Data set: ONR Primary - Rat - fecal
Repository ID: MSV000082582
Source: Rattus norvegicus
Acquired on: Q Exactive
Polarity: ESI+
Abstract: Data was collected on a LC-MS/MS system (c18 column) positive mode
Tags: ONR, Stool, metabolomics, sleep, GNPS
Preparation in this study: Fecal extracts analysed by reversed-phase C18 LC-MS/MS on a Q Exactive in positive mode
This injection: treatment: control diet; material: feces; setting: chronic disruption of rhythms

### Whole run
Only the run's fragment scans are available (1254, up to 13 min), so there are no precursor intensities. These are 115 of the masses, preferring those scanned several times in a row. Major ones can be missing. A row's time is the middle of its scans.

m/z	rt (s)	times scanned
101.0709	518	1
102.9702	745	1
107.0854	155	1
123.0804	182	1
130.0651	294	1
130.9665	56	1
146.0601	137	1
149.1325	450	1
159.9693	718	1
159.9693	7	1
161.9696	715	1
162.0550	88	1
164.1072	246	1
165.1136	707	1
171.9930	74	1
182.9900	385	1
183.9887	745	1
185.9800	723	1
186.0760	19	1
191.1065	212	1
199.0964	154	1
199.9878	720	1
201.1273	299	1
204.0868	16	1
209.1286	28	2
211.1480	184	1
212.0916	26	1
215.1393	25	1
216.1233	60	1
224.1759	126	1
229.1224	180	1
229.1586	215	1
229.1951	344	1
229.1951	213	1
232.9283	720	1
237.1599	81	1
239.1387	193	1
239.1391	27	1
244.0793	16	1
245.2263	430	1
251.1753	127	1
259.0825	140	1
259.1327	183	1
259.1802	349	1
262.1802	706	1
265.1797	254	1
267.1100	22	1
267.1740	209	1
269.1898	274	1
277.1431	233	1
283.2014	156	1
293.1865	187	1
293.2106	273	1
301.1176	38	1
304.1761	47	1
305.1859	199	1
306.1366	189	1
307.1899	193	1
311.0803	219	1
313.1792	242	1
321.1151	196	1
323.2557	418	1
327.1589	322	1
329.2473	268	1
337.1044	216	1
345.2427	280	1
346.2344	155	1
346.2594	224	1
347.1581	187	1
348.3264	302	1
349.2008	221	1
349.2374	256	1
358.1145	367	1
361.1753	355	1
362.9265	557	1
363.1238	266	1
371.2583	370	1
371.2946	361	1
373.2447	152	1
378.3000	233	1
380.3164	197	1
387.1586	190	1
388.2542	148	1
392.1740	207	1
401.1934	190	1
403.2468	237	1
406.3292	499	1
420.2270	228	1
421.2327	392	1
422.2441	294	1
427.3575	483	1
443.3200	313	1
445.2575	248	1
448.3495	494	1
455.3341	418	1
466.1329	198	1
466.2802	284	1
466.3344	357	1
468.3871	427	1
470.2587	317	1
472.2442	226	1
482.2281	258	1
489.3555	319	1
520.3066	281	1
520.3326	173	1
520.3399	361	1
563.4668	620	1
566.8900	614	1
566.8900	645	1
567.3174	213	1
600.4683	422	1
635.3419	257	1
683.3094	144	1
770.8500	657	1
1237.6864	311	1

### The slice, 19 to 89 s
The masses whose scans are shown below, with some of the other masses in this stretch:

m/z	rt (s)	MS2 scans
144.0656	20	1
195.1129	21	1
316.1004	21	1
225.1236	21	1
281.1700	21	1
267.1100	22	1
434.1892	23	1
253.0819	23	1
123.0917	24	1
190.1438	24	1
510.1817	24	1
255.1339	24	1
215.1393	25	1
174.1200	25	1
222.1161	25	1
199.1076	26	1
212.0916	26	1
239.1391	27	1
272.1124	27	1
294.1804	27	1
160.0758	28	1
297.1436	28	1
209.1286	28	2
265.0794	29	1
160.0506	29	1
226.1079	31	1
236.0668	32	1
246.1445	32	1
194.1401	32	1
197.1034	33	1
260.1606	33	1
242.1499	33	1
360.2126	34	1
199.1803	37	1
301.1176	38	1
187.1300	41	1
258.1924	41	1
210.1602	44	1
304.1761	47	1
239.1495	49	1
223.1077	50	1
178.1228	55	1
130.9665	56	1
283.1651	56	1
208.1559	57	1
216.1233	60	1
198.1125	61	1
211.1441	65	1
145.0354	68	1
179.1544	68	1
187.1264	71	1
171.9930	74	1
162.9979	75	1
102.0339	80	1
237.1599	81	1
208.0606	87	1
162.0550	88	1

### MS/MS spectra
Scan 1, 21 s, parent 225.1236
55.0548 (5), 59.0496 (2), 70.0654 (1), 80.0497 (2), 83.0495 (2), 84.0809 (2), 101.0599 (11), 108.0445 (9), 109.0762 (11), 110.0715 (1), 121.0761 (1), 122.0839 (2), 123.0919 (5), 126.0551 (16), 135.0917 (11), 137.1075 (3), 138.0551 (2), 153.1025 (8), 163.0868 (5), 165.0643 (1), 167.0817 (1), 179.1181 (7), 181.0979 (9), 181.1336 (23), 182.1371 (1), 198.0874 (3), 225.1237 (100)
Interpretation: Assigned ions: 181.1336 C10H17N2O+, 135.0917 C8H11N2+, 126.0551 C6H8NO2+, 101.0599 C5H9O2+. Ion formula C11H17N2O3+; adduct and structure open.

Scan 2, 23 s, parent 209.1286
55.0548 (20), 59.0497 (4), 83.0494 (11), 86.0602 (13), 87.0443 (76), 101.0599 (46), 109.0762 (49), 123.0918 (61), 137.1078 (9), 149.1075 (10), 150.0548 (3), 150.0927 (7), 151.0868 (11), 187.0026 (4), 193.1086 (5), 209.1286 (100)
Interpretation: Ion formula C11H17N2O2+; adduct and structure open.

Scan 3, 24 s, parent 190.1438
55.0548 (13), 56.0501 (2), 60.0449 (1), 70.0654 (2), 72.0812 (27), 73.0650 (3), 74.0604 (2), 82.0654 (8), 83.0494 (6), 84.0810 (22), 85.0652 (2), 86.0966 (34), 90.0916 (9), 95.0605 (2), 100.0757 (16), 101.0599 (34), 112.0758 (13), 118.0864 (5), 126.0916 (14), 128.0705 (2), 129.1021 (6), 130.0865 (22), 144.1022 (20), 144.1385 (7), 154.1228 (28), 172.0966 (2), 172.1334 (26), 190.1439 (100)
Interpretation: Likely formula C9H19NO3 ([M+H]+, ion C9H20NO3+).
Structure candidates for C9H19NO3 [M+H]+, most likely first:
CC(O)C(C)NCCCCC(=O)O (in silico) 0.08
5-(4-hydroxybutylamino)pentanoic acid, O=C(O)CCCCNCCCCO 0.07
something else 0.85

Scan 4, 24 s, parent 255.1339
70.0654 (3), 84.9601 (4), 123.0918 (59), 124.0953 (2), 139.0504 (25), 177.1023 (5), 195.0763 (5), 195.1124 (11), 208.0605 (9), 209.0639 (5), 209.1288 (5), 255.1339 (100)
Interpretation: Peaks explained: 209.1288 C11H17N2O2+, 195.1124 C10H15N2O2+, 195.0763 C9H11N2O3+, 177.1023 C10H13N2O+, 139.0504 C6H7N2O2+, 123.0918 C7H11N2+. Ion formula C12H19N2O4+; adduct and structure open.

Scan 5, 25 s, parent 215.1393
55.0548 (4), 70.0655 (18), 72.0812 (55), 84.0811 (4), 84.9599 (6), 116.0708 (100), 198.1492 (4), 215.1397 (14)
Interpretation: Fragment formulas: 116.0708 C5H10NO2+, 72.0812 C4H10N+. Level 2: Valylproline | C10H18N2O3 | [M+H]+ | CC(C)C(N)C(=O)N1CCCC1C(=O)O

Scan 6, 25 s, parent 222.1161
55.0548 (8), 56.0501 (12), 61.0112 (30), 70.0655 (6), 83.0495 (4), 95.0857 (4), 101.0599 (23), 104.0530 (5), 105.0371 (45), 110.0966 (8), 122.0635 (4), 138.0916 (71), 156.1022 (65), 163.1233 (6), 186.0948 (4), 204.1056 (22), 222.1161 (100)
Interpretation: Assigned product ions: 204.1056 C9H18NO2S+, 156.1022 C8H14NO2+, 138.0916 C8H12NO+, 105.0371 C4H9OS+, 101.0599 C5H9O2+, 61.0112 C2H5S+. Likely formula C9H19NO3S ([M+H]+, ion C9H20NO3S+).

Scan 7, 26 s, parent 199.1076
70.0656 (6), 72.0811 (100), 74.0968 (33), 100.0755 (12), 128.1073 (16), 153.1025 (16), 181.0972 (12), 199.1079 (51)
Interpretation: Fragment formulas: 74.0968 C4H12N+, 72.0811 C4H10N+. Ion formula C9H15N2O3+; adduct and structure open.
Structure candidates, most likely first:
1-[(2S)-2-amino-3-methylbutanoyl]pyrrolidine-2,5-dione, CC(C)C(N)C(=O)N1C(=O)CCC1=O as [M+H]+ 0.10
2-[(2-acetamidoacetyl)amino]-3-methylbutanoic acid, CC(=O)NCC(=O)NC(C(=O)O)C(C)C as [M+H-H2O]+ 0.03
CC(=O)C1NC(=O)C(C(C)C)NC1=O as [M+H]+ (in silico) 0.03
something else 0.84

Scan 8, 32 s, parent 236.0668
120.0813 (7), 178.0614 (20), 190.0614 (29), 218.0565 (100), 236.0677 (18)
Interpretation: Peaks explained: 218.0565 C10H8N3O3+, 190.0614 C9H8N3O2+, 178.0614 C8H8N3O2+, 120.0813 C8H10N+. Likely formula C10H9N3O4 ([M+H]+, ion C10H10N3O4+).

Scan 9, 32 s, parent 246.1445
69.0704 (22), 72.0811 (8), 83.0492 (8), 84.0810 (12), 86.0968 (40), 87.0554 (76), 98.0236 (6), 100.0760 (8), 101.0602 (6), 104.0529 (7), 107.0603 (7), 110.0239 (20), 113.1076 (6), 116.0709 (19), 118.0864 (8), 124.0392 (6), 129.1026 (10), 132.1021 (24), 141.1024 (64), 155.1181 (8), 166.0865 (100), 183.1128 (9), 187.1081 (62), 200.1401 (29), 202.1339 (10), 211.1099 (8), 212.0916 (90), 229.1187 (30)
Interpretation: Fragments: 166.0865 C9H12NO2+, 87.0554 C3H7N2O+. Likely formula C10H19N3O4 ([M+H]+, ion C10H20N3O4+). Likely class: Carboxylic acids and derivatives.
Structure candidates for C10H19N3O4 [M+H]+, most likely first:
Asparaginyl-Isoleucine, CCC(C)C(NC(=O)C(N)CC(N)=O)C(=O)O 0.11
Asn-Leu, CC(C)CC(NC(=O)C(N)CC(N)=O)C(=O)O 0.05
something else 0.84

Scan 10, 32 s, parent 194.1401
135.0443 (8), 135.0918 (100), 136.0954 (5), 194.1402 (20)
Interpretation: Likely formula C9H15N5 ([M+H]+, ion C9H16N5+).

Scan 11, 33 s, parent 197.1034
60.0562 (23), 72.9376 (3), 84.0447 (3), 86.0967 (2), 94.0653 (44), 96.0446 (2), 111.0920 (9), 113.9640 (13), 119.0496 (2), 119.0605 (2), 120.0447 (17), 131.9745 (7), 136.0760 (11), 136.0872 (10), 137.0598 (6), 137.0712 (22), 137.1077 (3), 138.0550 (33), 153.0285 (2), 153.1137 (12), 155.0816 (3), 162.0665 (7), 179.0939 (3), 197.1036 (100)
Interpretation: Best ion formula, uncertain: C8H13N4O2+.

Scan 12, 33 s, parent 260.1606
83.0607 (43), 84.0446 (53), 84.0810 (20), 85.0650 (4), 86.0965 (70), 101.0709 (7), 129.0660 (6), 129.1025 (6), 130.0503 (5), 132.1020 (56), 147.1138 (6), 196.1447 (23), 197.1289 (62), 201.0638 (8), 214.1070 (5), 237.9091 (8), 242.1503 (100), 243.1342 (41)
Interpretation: Fragments: 242.1503 C11H20N3O3+, 197.1289 C10H17N2O2+, 132.1020 C6H14NO2+, 86.0965 C5H12N+. Likely formula C11H21N3O4 ([M+H]+, ion C11H22N3O4+). Likely class: Carboxylic acids and derivatives.
Structure candidates for C11H21N3O4 [M+H]+, most likely first:
Gln-Ile, CCC(C)C(NC(=O)C(N)CCC(N)=O)C(=O)O 0.10
Gln-Leu, CC(C)CC(NC(=O)C(N)CCC(N)=O)C(=O)O 0.06
something else 0.84

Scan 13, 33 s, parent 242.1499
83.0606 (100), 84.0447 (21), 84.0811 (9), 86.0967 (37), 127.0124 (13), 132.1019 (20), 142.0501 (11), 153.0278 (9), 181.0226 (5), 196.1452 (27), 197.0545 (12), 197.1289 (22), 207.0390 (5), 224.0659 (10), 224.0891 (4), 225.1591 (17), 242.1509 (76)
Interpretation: Comes out with scan 12, and the two masses fit one molecule, C11H21N3O4, as [M+H]+ there and [M+H-H2O]+ here. So this ion is probably C11H20N3O3+.

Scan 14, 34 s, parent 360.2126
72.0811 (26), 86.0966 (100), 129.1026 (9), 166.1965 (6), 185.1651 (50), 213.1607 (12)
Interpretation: Assigned product ions: 185.1651 C10H21N2O+, 86.0966 C5H12N+, 72.0811 C4H10N+. Likely formula C16H29N3O6 ([M+H]+, ion C16H30N3O6+). Likely class: Polypeptides.
Structure candidates for C16H29N3O6 [M+H]+, most likely first:
Ile-Val-Glu, CCC(C)C(N)C(=O)NC(C(=O)NC(CCC(=O)O)C(=O)O)C(C)C 0.48
Leu-Val-Glu, CC(C)CC(N)C(=O)NC(C(=O)NC(CCC(=O)O)C(=O)O)C(C)C 0.06
Val-Ile-Glu, CCC(C)C(NC(=O)C(N)C(C)C)C(=O)NC(CCC(=O)O)C(=O)O 0.04
something else 0.42

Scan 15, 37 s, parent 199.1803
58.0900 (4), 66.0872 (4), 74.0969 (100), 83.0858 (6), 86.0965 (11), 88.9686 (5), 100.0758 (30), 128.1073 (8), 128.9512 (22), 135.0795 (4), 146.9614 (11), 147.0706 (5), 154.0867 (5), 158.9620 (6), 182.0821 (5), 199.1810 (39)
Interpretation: Fragment formulas: 128.1073 C7H14NO+, 100.0758 C5H10NO+, 86.0965 C5H12N+, 74.0969 C4H12N+. Likely formula C11H22N2O ([M+H]+, ion C11H23N2O+).
Structure candidates for C11H22N2O [M+H]+, most likely first:
3-cyclohexyl-1,1-diethylurea, CCN(CC)C(=O)NC1CCCCC1 0.18
something else 0.82

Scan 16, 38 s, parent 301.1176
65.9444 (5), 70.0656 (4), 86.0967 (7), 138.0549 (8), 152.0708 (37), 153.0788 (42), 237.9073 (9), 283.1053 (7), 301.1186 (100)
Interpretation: Assigned product ions: 152.0708 C8H10NO2+, 138.0549 C7H8NO2+, 70.0656 C4H8N+. Ion C16H17N2O4+; neutral C16H16N2O4, RDBE 10; structure open.

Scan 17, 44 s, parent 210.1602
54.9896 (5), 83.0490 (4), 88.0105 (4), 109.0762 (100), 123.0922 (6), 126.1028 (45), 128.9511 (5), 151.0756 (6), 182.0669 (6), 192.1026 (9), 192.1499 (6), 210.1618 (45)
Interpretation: Likely formula C11H19N3O ([M+H]+, ion C11H20N3O+). Likely class: Fatty Acyls.

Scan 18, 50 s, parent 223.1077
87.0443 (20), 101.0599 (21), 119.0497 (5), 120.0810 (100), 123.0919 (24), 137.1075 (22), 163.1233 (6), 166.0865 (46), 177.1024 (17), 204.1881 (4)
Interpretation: Fragment formulas: 177.1024 C10H13N2O+, 166.0865 C9H12NO2+, 120.0810 C8H10N+, 119.0497 C8H7O+, 101.0599 C5H9O2+, 87.0443 C4H7O2+. C11H14N2O3, [M+H]+: Glycyl-L-phenylalanine or an isomer (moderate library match). NCC(=O)NC(Cc1ccccc1)C(=O)O

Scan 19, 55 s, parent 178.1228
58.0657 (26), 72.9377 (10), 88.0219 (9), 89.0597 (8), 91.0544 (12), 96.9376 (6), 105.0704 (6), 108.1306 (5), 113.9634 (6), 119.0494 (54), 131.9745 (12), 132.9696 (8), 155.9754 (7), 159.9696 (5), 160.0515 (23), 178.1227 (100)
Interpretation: Ion formula C11H16NO+; adduct and structure open.
Structure candidates for C11H16NO [M]+, most likely first:
(2-formylphenyl)methyl-trimethylazanium, C[N+](C)(C)Cc1ccccc1C=O 0.38
trimethyl(phenacyl)azanium, C[N+](C)(C)CC(=O)c1ccccc1 0.17
(3-formylphenyl)methyl-trimethylazanium, C[N+](C)(C)Cc1cccc(C=O)c1 0.05
(4-formylphenyl)methyl-trimethylazanium, C[N+](C)(C)Cc1ccc(C=O)cc1 0.05
trimethyl-(4-methylbenzoyl)azanium, Cc1ccc(C(=O)[N+](C)(C)C)cc1 0.04
something else 0.31

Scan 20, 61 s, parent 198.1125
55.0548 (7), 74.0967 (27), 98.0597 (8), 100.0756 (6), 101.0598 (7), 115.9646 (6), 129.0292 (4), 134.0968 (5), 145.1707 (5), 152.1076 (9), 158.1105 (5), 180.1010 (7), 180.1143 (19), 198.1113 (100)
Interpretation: Assigned ions: 152.1076 C9H14NO+, 101.0598 C5H9O2+, 100.0756 C5H10NO+, 98.0597 C5H8NO+, 74.0967 C4H12N+, 55.0548 C4H7+. Ion formula C10H16NO3+; adduct and structure open.

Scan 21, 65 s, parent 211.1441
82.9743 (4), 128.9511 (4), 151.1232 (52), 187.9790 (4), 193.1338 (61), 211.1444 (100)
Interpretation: Peaks explained: 193.1338 C11H17N2O+, 151.1232 C9H15N2+. Likely formula C11H18N2O2 ([M+H]+, ion C11H19N2O2+).

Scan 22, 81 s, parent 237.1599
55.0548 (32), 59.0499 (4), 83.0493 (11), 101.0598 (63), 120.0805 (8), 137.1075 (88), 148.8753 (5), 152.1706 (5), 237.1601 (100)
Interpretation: Fragment formulas: 137.1075 C8H13N2+, 101.0598 C5H9O2+, 83.0493 C5H7O+, 55.0548 C4H7+. Ion formula C13H21N2O2+; adduct and structure open.

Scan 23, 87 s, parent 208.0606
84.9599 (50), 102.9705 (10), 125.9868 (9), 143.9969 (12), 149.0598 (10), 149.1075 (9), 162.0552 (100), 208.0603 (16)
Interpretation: Likely formula C10H9NO4 ([M+H]+, ion C10H10NO4+).
Structure candidates for C10H9NO4 [M+H]+, most likely first:
2-(6-hydroxy-2-oxo-1,3-dihydroindol-3-yl)acetic acid, O=C(O)CC1C(=O)Nc2cc(O)ccc21 0.09
2-(7-hydroxy-2-oxo-1,3-dihydroindol-3-yl)acetic acid, O=C(O)CC1C(=O)Nc2c(O)cccc21 0.06
2-(5-hydroxy-2-oxo-1,3-dihydroindol-3-yl)acetic acid, O=C(O)CC1C(=O)Nc2ccc(O)cc21 (in silico) 0.04
2-(5,6-dihydroxy-1H-indol-3-yl)acetic acid, O=C(O)Cc1c[nH]c2cc(O)c(O)cc12 0.03
something else 0.78

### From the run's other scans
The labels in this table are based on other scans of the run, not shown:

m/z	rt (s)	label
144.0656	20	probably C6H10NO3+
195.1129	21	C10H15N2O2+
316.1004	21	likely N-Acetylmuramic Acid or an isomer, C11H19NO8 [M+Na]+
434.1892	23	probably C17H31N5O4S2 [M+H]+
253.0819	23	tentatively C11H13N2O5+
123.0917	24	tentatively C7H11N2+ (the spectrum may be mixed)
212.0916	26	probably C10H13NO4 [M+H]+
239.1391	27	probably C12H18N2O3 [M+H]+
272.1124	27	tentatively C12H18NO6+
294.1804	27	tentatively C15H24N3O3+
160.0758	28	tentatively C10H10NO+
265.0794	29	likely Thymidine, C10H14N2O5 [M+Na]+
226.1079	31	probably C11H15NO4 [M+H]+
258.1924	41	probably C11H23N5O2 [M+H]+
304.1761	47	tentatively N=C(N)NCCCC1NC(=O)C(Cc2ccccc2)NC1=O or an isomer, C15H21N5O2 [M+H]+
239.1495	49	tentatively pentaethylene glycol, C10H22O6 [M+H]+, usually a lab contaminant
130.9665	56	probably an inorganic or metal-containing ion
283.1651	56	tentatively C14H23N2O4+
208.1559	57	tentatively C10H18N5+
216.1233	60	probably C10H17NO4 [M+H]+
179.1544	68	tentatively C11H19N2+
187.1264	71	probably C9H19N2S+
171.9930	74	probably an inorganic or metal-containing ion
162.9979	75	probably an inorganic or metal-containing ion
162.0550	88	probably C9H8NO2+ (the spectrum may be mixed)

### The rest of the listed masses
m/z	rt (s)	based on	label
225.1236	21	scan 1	C11H17N2O3+
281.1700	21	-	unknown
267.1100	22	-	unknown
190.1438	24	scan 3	probably C9H19NO3 [M+H]+
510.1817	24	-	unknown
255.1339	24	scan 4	C12H19N2O4+
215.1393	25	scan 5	putatively Valylproline, C10H18N2O3 [M+H]+
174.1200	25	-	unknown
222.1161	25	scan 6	probably C9H19NO3S [M+H]+
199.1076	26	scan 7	C9H15N2O3+
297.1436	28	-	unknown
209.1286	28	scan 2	C11H17N2O2+
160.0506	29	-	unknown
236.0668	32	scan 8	probably C10H9N3O4 [M+H]+
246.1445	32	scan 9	probably C10H19N3O4 [M+H]+
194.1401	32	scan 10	probably C9H15N5 [M+H]+
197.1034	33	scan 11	tentatively C8H13N4O2+
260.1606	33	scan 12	probably C11H21N3O4 [M+H]+
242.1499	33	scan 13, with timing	probably [M+H-H2O]+ of the molecule that gives 260.1606 (C11H21N3O4)
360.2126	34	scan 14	probably C16H29N3O6 [M+H]+
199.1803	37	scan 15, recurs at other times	probably C11H22N2O [M+H]+ (perhaps background, or a peak's tail)
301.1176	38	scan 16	C16H17N2O4+
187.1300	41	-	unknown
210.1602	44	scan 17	probably C11H19N3O [M+H]+
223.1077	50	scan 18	tentatively Glycyl-L-phenylalanine or an isomer, C11H14N2O3 [M+H]+
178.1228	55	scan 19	C11H16NO+
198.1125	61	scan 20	C10H16NO3+
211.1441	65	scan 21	probably C11H18N2O2 [M+H]+
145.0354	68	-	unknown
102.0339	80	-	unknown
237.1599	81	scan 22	C13H21N2O2+
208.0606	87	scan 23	probably C10H9NO4 [M+H]+

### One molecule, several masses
- At 33 s, 2 masses probably come from one molecule, C11H21N3O4: 260.1606 [M+H]+ and 242.1499 [M+H-H2O]+.